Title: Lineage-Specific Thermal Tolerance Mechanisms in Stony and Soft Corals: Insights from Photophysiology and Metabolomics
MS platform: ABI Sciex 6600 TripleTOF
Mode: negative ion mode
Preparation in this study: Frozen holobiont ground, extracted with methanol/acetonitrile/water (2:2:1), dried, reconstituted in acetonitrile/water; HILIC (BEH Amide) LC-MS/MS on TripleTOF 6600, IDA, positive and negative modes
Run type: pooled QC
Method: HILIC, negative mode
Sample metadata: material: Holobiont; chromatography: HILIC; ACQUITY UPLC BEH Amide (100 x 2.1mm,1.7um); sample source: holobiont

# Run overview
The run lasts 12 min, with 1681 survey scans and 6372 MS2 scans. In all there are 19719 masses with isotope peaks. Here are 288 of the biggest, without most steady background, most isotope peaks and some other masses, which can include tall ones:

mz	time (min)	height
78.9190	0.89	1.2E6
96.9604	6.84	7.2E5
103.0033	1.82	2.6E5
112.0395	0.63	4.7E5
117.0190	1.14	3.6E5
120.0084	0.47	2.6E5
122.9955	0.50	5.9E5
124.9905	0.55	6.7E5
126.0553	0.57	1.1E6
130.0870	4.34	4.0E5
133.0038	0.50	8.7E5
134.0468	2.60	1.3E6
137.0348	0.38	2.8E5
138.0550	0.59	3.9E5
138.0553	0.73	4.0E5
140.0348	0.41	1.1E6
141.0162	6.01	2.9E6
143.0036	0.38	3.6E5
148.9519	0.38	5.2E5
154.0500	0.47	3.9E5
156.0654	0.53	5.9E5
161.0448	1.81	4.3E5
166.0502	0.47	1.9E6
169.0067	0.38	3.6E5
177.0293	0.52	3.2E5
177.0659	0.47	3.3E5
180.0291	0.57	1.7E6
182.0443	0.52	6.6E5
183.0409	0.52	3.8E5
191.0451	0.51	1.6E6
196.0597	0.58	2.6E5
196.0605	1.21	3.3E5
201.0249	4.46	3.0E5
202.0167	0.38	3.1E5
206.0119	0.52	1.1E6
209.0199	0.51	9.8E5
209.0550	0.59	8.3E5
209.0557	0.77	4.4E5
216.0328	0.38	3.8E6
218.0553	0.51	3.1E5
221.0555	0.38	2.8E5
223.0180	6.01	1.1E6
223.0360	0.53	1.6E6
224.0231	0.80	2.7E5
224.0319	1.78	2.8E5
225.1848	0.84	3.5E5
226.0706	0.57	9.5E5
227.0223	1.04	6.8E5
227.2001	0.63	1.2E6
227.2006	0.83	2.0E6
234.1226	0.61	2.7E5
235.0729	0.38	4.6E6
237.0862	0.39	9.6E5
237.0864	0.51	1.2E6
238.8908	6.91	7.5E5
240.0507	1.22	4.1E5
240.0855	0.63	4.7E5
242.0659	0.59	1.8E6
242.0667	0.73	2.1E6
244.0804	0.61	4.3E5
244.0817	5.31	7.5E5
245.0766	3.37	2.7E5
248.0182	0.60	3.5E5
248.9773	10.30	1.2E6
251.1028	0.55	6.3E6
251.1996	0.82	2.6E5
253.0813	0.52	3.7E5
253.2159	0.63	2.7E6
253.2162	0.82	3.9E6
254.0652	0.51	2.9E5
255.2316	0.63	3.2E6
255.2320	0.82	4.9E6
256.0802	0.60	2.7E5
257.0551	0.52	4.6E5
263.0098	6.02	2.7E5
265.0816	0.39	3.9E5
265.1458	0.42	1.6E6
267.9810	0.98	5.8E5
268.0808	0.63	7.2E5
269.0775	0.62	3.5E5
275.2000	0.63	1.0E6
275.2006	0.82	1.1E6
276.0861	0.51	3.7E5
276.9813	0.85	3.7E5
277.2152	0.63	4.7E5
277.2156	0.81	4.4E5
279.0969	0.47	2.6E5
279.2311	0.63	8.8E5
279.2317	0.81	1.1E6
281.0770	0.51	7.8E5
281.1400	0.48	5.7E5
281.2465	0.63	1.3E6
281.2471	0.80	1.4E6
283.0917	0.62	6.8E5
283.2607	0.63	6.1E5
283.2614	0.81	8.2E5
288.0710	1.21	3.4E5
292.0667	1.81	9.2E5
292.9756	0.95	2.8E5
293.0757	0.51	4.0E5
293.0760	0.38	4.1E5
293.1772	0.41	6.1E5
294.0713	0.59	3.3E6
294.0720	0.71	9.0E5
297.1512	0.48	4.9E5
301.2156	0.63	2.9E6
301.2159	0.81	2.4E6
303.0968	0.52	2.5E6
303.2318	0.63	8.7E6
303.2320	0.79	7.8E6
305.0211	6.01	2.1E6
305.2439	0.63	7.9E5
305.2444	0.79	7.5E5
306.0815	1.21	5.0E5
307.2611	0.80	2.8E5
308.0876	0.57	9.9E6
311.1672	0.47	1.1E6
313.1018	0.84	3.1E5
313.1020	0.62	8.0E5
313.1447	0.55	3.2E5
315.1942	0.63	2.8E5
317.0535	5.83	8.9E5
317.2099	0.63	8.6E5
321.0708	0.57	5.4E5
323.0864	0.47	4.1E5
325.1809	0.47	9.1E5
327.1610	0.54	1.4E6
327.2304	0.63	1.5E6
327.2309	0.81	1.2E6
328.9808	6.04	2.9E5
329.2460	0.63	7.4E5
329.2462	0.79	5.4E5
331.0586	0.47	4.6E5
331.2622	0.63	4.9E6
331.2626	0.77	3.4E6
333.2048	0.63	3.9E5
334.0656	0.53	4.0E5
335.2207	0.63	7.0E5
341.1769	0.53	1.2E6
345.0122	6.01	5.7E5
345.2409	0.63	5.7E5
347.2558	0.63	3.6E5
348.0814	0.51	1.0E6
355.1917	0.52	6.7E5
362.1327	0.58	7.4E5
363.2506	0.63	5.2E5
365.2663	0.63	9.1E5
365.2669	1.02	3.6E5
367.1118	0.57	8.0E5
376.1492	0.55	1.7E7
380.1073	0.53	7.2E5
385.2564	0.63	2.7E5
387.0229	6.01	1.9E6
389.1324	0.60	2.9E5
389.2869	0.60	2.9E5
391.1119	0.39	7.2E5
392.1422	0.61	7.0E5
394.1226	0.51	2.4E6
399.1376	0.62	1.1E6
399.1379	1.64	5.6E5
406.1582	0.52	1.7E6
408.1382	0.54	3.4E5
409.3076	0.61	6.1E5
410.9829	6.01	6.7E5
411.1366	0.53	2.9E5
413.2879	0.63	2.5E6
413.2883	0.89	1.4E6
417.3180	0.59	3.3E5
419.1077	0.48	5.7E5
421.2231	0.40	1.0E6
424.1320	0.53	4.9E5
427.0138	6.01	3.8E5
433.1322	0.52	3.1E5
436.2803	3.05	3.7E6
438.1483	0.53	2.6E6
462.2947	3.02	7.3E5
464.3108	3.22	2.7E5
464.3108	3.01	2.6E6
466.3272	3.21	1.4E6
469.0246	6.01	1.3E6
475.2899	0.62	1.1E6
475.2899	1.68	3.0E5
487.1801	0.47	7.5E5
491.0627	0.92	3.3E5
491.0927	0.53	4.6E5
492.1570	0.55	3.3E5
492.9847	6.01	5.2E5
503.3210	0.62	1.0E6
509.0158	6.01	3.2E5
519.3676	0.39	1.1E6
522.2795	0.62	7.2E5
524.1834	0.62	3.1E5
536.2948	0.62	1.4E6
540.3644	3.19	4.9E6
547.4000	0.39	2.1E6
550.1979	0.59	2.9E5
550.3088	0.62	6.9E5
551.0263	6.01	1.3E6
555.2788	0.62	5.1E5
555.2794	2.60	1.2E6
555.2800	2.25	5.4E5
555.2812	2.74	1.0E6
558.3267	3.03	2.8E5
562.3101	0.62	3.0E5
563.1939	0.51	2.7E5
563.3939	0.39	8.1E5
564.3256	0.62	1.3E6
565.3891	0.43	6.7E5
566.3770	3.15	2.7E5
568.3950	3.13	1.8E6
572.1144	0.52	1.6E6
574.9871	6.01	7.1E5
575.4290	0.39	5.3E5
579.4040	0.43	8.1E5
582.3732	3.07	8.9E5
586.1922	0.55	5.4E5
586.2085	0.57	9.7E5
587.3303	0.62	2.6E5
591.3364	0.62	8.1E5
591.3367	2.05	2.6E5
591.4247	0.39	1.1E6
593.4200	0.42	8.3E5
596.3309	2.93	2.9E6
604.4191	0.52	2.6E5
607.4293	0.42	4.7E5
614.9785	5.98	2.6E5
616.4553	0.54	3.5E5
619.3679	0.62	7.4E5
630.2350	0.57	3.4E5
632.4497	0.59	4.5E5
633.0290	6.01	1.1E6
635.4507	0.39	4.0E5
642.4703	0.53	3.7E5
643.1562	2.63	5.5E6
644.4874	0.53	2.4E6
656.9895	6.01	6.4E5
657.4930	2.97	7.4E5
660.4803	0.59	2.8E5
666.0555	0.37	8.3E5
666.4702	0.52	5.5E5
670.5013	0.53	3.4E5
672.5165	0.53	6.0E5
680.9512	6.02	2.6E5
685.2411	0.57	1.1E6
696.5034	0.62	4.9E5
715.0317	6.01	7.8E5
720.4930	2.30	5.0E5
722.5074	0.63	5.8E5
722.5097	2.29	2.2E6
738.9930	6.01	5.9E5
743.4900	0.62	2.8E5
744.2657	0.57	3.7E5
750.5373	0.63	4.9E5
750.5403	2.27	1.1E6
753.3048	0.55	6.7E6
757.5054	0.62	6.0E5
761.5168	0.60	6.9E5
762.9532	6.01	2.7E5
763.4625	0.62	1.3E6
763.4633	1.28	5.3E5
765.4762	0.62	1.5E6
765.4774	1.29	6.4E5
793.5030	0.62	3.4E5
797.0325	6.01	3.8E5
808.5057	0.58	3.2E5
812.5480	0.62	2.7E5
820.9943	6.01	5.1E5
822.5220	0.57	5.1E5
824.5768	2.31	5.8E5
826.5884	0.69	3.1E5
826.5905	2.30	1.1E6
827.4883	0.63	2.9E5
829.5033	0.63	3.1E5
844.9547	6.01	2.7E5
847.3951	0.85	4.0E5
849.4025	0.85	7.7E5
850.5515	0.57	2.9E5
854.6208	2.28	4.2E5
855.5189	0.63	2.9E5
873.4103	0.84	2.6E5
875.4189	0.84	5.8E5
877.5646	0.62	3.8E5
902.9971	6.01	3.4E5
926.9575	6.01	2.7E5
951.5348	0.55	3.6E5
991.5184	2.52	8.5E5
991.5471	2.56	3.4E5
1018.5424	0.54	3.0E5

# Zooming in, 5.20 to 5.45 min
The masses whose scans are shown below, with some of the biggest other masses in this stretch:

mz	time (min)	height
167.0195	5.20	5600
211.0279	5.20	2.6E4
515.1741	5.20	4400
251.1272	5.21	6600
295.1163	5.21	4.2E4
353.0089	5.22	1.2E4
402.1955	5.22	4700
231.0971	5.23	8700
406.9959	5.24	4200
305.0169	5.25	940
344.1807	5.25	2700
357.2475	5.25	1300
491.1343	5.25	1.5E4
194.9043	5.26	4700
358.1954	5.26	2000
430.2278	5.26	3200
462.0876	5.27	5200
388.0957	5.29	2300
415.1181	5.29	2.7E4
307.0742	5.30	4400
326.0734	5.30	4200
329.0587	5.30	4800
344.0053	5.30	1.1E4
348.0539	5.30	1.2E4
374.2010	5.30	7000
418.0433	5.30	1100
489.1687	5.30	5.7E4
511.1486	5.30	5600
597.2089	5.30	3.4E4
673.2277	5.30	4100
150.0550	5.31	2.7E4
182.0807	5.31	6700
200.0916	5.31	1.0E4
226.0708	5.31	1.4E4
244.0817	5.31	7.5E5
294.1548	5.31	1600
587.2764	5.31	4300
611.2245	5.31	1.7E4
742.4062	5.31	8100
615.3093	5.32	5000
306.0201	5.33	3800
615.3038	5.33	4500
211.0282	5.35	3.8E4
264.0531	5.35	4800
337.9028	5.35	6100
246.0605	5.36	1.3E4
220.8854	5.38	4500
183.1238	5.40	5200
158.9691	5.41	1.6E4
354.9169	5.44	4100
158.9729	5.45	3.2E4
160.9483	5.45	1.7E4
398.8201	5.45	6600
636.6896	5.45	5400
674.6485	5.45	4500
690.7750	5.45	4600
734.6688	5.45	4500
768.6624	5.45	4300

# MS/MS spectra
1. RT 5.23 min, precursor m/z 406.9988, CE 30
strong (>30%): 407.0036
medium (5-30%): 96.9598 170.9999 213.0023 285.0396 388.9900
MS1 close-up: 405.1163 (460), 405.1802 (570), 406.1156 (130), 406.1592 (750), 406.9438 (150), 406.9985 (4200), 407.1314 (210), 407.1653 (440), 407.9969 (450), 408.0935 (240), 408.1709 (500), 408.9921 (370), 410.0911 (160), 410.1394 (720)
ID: [M-H]- of C16H12N2O7S2; a weak lead is Food Yellow 3 free acid, O=S(=O)(O)c1ccc(N=Nc2c(O)ccc3cc(S(=O)(=O)O)ccc23)cc1 or something close to it.
Chance of each structure for C16H12N2O7S2 [M-H]-: Food Yellow 3 free acid, O=S(=O)(O)c1ccc(N=Nc2c(O)ccc3cc(S(=O)(=O)O)ccc23)cc1 (43%); O=S(=O)(O)c1cccc(N=Nc2c(O)ccc3cc(S(=O)(=O)O)ccc23)c1 (6%); other (51%)
Peaks: 407.0036 C16H11N2O7S2- (precursor); 388.9900 C16H9N2O6S2- loss of H2O; 285.0396 C15H9O6-; 96.9598 HO4S-

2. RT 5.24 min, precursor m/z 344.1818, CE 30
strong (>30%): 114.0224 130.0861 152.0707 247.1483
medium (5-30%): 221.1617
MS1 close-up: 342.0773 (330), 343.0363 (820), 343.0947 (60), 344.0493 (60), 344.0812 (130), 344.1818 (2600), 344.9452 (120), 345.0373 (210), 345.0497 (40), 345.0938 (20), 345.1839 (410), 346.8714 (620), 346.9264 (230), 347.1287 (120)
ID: Ion C15H26N3O6-, likely [M-H]- of C15H27N3O6; structure open. This scan alone may not settle the call.
Chance of each structure for C15H27N3O6 [M-H]-: Asp-Val-Leu, CC(C)CC(NC(=O)C(NC(=O)C(N)CC(=O)O)C(C)C)C(=O)O (9%); Asp-Val-Ile, CCC(C)C(NC(=O)C(NC(=O)C(N)CC(=O)O)C(C)C)C(=O)O (6%); other (85%)
Peaks: 152.0707 C8H10NO2-; 130.0861 C6H12NO2-

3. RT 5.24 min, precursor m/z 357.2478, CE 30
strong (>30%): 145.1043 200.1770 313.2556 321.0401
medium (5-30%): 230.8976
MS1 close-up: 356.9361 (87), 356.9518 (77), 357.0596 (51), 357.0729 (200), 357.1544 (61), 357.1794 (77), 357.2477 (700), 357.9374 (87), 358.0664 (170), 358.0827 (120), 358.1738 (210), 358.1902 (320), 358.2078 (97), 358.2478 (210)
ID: Best ion formula, uncertain: C17H33N4O4-. This scan alone may not settle the call.

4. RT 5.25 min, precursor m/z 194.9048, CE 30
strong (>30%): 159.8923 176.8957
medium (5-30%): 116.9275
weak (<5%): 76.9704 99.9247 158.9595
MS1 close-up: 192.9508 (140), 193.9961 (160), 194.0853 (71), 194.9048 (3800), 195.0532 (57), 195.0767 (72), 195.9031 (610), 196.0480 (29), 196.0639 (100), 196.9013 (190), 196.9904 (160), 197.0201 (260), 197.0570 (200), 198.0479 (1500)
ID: Likely inorganic or metal-containing ion.

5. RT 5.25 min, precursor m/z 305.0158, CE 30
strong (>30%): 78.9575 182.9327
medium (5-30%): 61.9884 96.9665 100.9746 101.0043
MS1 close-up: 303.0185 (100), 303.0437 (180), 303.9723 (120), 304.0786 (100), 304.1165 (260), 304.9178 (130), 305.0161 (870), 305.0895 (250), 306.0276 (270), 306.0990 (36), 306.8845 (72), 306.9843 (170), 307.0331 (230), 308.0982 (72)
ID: Best ion formula, uncertain: C9H10N2O8P-. This scan alone may not settle the call.
Peaks: 182.9327 C2O8P-; 78.9575 O3P-

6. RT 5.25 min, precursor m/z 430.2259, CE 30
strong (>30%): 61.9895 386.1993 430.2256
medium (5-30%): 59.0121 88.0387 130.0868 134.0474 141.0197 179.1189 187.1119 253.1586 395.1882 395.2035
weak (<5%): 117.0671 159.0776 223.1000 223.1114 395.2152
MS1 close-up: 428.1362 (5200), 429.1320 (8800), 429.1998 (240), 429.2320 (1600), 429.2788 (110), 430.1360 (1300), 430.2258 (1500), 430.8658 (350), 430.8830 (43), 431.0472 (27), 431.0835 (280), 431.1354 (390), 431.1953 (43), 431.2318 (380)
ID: By mass alone: 88.0387 C3H6NO2-, 59.0121 C2H3O2-.

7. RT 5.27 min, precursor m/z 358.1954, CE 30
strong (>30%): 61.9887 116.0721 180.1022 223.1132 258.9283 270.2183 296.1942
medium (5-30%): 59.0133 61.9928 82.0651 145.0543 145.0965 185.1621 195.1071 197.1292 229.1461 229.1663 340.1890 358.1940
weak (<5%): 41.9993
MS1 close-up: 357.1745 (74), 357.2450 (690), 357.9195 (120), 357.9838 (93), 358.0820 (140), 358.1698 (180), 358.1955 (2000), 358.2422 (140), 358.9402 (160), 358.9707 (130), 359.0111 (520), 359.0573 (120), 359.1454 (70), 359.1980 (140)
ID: Composition C16H28N3O6-; not identified further. This scan alone may not settle the call.
Peaks: 358.1940 C16H28N3O6- (precursor); 340.1890 C16H26N3O5- loss of H2O; 270.2183 C14H28N3O2- loss of C2O4; 229.1461 C12H21O4-; 197.1292 C10H17N2O2-; 180.1022 C10H14NO2-; 145.0965 C6H13N2O2-; 116.0721 C5H10NO2-; 82.0651 C5H8N-; 59.0133 C2H3O2-

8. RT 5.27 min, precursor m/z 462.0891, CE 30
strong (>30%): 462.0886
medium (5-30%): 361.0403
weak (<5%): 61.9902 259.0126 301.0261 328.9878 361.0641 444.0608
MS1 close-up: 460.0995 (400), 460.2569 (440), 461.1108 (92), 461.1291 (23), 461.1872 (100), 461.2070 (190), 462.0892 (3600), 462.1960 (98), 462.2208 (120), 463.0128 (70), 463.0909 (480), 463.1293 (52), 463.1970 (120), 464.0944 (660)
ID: Best ion formula, uncertain: C14H24NO14S-. This scan alone may not settle the call.
Peaks: 462.0886 C14H24NO14S- (precursor); 361.0641 C10H17O14-; 259.0126 C6H11O9S-

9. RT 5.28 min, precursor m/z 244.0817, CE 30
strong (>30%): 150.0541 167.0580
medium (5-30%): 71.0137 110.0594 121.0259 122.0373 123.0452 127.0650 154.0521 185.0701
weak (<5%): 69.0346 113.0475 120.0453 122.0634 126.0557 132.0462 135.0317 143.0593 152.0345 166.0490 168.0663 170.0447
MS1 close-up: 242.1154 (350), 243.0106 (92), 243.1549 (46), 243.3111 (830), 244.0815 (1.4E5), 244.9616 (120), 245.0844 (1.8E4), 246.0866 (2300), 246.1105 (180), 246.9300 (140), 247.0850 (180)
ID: Ion C10H14NO6-, likely [M-H]- of C10H15NO6; structure open.
Chance of each structure for C10H15NO6 [M-H]-: COC1CC2C(=O)NC(CO)(C(=O)O)C2(C)O1 (7%); Mycosporine glycine, COC1=C(NCC(=O)O)CC(O)(CO)CC1=O (6%); other (87%)
Peaks: 154.0521 C7H8NO3- loss of C3H6O3; 150.0541 C8H8NO2- loss of C2H6O4; 123.0452 C7H7O2-; 120.0453 C7H6NO-; 110.0594 C6H8NO-; 71.0137 C3H3O2-; 69.0346 C4H5O-

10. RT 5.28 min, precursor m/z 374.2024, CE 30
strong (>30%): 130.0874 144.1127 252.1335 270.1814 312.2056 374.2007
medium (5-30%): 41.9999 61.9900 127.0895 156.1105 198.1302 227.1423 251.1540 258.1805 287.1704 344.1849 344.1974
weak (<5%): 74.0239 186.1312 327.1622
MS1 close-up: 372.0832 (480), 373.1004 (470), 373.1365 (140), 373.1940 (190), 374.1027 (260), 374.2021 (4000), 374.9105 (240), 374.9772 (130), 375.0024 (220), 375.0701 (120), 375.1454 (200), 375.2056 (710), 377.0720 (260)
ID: No annotation.

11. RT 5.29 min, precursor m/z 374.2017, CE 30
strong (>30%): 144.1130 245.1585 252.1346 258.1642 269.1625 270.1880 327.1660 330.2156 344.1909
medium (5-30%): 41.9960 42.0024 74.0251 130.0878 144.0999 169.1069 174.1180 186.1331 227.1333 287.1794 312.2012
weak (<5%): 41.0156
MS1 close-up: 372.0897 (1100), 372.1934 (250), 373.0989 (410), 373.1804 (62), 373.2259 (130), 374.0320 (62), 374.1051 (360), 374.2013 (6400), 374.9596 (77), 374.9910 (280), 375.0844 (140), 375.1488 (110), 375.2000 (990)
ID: Losses from the precursor: CH2O to 344.1909, C5H7NO3 to 245.1585. By mass alone: 74.0251 C2H4NO2-.

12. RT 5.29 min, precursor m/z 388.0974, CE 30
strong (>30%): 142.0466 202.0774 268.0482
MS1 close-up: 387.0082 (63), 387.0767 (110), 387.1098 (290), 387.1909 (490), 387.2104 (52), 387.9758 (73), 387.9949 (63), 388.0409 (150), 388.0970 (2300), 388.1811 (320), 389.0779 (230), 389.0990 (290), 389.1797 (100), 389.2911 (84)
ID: Ion C12H17F3N3O8-, likely [M+CF3COO]- of C10H17N3O6; structure open. Another ion of the same compound would help confirm this.
Peaks: 268.0482 C8H11FNO8-

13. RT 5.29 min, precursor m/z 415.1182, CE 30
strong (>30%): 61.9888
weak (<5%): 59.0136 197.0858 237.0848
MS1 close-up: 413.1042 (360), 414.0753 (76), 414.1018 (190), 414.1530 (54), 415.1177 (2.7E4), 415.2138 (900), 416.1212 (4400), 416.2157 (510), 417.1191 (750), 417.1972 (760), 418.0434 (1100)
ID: Ranked ion formulas (unconfirmed): C17H23N2O8S- 0.14.

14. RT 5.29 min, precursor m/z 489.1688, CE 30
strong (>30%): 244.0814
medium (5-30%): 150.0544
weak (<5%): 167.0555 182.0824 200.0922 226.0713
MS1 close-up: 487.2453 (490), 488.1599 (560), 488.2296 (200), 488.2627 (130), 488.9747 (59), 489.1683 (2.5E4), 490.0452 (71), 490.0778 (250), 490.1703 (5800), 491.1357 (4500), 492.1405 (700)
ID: Appears at about the same time as scan 9, and the two masses fit one molecule, C10H15NO6, as [M-H]- there and [2M-H]- here. From this scan alone: Possibly a dimer of the ion at 244.0814. Ranked ion formulas (unconfirmed): C20H29N2O12- 0.37.

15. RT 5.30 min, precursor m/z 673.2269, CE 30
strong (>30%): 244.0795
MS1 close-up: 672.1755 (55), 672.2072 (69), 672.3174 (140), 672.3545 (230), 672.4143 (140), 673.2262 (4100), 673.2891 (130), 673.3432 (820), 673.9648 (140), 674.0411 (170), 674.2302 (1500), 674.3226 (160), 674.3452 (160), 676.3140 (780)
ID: Best ion formula, uncertain: C25H41N2O19-. This scan alone may not settle the call.

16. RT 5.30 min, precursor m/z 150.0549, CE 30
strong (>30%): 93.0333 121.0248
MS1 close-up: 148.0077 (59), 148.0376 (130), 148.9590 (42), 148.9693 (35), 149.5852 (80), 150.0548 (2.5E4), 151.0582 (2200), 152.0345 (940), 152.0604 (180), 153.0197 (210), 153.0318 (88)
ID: Appears at about the same time as scan 9, which has this ion among its fragments, so it may be a piece broken off in the ion source. From this scan alone: Composition C8H8NO2-; not identified further. This scan alone may not settle the call. Some main peaks are unassigned, so the spectrum may be mixed.

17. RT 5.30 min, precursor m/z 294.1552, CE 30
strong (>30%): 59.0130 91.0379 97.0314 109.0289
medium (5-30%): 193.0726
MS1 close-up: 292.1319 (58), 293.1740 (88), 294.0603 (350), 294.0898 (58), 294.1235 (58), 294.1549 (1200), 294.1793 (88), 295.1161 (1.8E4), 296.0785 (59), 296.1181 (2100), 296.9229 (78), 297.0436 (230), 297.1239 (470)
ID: Best ion formula, uncertain: C12H24NO7-. Another ion of the same compound would help confirm this.
Peaks: 193.0726 C7H13O6-; 109.0289 C6H5O2-; 59.0130 C2H3O2-

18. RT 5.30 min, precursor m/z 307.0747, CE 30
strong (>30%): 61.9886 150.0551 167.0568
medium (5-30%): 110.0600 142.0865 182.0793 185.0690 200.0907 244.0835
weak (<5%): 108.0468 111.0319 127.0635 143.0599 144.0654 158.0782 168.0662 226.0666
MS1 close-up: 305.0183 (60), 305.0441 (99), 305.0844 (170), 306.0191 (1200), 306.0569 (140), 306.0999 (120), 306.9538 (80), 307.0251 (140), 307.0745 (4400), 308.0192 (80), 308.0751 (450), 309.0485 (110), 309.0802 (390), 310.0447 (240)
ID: Ranked ion formulas (unconfirmed): C14H15N2O4S- 0.58. Assuming C14H15N2O4S-: assigned ions: 168.0662 C8H10NO3-, 150.0551 C8H8NO2-, 110.0600 C6H8NO-.

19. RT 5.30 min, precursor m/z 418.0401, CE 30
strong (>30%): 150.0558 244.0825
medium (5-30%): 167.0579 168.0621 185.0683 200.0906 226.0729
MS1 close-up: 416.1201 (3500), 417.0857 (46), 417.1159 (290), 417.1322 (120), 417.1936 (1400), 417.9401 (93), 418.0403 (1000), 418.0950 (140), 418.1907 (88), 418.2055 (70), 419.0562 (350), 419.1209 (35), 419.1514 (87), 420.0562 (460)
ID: Ranked ion formulas (unconfirmed): C10H18N3O11P2- 0.22.

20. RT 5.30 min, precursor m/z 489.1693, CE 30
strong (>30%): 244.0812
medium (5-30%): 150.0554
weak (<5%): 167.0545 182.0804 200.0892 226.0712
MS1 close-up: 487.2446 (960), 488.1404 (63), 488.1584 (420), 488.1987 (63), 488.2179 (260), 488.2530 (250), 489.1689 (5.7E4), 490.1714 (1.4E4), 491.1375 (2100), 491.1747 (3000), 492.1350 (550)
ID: Comes out with scan 9, and together they fit one molecule, C10H15NO6, as [M-H]- there and [2M-H]- here. Without that clue: Possibly a dimer of the ion at 244.0812. Ranked ion formulas (unconfirmed): C24H29N2O7S- 0.17.

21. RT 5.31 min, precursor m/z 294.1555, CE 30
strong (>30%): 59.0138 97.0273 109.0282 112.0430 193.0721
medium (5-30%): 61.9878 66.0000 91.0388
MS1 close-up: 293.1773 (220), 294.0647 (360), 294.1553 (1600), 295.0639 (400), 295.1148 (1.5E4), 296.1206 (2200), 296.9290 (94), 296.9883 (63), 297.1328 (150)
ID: Best ion formula, uncertain: C12H24NO7-. Another ion of the same compound would help confirm this.
Peaks: 193.0721 C7H13O6-; 109.0282 C6H5O2-; 91.0388 C3H7O3-; 66.0000 C3NO-; 59.0138 C2H3O2-

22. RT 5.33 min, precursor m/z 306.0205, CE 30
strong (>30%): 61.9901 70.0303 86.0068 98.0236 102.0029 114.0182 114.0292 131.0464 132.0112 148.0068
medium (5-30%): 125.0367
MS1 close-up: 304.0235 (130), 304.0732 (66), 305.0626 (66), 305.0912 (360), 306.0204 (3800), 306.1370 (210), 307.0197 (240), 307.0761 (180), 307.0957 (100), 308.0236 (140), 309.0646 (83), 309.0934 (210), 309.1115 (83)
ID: Best ion formula, uncertain: C9H12N3O5S2-.
Peaks: 148.0068 C4H6NO3S-; 132.0112 C4H6NO2S-; 131.0464 C4H7N2O3-; 125.0367 C5H5N2O2-; 114.0292 C3H4N3O2-; 114.0182 C4H4NO3-; 102.0029 C3H4NOS-; 98.0236 C4H4NO2-; 86.0068 C3H4NS-; 70.0303 C3H4NO-

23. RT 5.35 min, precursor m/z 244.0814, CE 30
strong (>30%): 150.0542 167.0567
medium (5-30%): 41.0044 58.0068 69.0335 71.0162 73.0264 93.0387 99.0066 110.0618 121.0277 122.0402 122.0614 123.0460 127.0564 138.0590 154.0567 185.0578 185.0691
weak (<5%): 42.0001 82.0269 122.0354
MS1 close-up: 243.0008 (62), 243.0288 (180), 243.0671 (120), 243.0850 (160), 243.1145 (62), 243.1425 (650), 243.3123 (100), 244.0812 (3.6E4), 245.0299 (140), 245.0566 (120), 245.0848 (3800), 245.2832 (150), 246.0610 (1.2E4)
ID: Composition C10H14NO6-; not identified further.
Peaks: 167.0567 C5H11O6- loss of C5H3N; 150.0542 C8H8NO2- loss of C2H6O4; 123.0460 C7H7O2-; 122.0614 C7H8NO-; 121.0277 C7H5O2-; 110.0618 C6H8NO-; 69.0335 C4H5O-; 42.0001 CNO-; 41.0044 C2HO-

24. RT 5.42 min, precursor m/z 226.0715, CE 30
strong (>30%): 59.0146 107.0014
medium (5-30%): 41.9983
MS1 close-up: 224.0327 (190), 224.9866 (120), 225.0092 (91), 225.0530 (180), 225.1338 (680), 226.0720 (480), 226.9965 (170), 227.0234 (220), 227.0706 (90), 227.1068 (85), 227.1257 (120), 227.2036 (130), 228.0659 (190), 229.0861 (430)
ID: Best ion formula, uncertain: C10H12NO5-.
Peaks: 59.0146 C2H3O2-; 41.9983 CNO-

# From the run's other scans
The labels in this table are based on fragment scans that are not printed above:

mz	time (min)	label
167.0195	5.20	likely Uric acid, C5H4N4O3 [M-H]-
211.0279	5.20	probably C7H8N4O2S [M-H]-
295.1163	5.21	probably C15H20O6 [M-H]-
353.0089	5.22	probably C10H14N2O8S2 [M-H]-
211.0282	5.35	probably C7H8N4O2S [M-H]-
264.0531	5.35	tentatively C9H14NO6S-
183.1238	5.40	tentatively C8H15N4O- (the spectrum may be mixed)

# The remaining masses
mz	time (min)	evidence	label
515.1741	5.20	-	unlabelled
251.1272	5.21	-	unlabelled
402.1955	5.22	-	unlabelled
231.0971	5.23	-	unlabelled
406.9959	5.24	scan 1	tentatively Food Yellow 3 free acid or an isomer, C16H12N2O7S2 [M-H]-
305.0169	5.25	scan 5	tentatively C9H10N2O8P-
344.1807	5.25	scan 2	probably C15H27N3O6 [M-H]-
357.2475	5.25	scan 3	tentatively C17H33N4O4-
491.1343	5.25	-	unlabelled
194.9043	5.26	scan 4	probably an inorganic or metal-containing ion
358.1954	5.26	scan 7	probably C16H28N3O6-
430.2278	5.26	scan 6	unlabelled
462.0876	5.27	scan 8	tentatively C14H24NO14S-
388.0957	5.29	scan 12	probably C10H17N3O6 [M+CF3COO]-
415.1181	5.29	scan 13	unlabelled
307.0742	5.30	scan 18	unlabelled
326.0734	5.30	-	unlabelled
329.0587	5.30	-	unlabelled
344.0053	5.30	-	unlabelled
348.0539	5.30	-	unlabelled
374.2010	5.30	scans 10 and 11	unlabelled
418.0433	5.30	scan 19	unlabelled
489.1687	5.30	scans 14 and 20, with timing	probably [2M-H]- of the molecule that gives 244.0817 (C10H15NO6)
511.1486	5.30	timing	probably [2M+Na-2H]- of the molecule that gives 244.0817 (C10H15NO6)
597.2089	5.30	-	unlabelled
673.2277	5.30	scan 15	tentatively C25H41N2O19-
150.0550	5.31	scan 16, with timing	C8H8NO2-, probably an in-source fragment of the molecule that gives 244.0817 (C10H15NO6)
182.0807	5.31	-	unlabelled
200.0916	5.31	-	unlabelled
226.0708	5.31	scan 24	tentatively C10H12NO5-
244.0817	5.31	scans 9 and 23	probably C10H15NO6 [M-H]-
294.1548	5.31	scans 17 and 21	tentatively C12H24NO7-
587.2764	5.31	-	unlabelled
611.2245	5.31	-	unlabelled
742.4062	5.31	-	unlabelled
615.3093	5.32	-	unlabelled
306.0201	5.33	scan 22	tentatively C9H12N3O5S2-
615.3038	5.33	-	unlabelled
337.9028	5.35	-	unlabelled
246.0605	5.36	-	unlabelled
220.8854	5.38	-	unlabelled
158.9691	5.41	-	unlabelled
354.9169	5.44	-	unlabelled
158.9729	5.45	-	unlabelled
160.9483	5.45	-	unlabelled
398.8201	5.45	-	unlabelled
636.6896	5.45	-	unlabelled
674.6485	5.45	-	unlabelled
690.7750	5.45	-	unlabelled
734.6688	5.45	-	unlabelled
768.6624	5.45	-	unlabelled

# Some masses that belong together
- At 5.31 min, 4 masses probably come from one molecule, C10H15NO6: 244.0817 [M-H]-, 489.1687 [2M-H]-, 511.1486 [2M+Na-2H]- and 150.0550 fragment.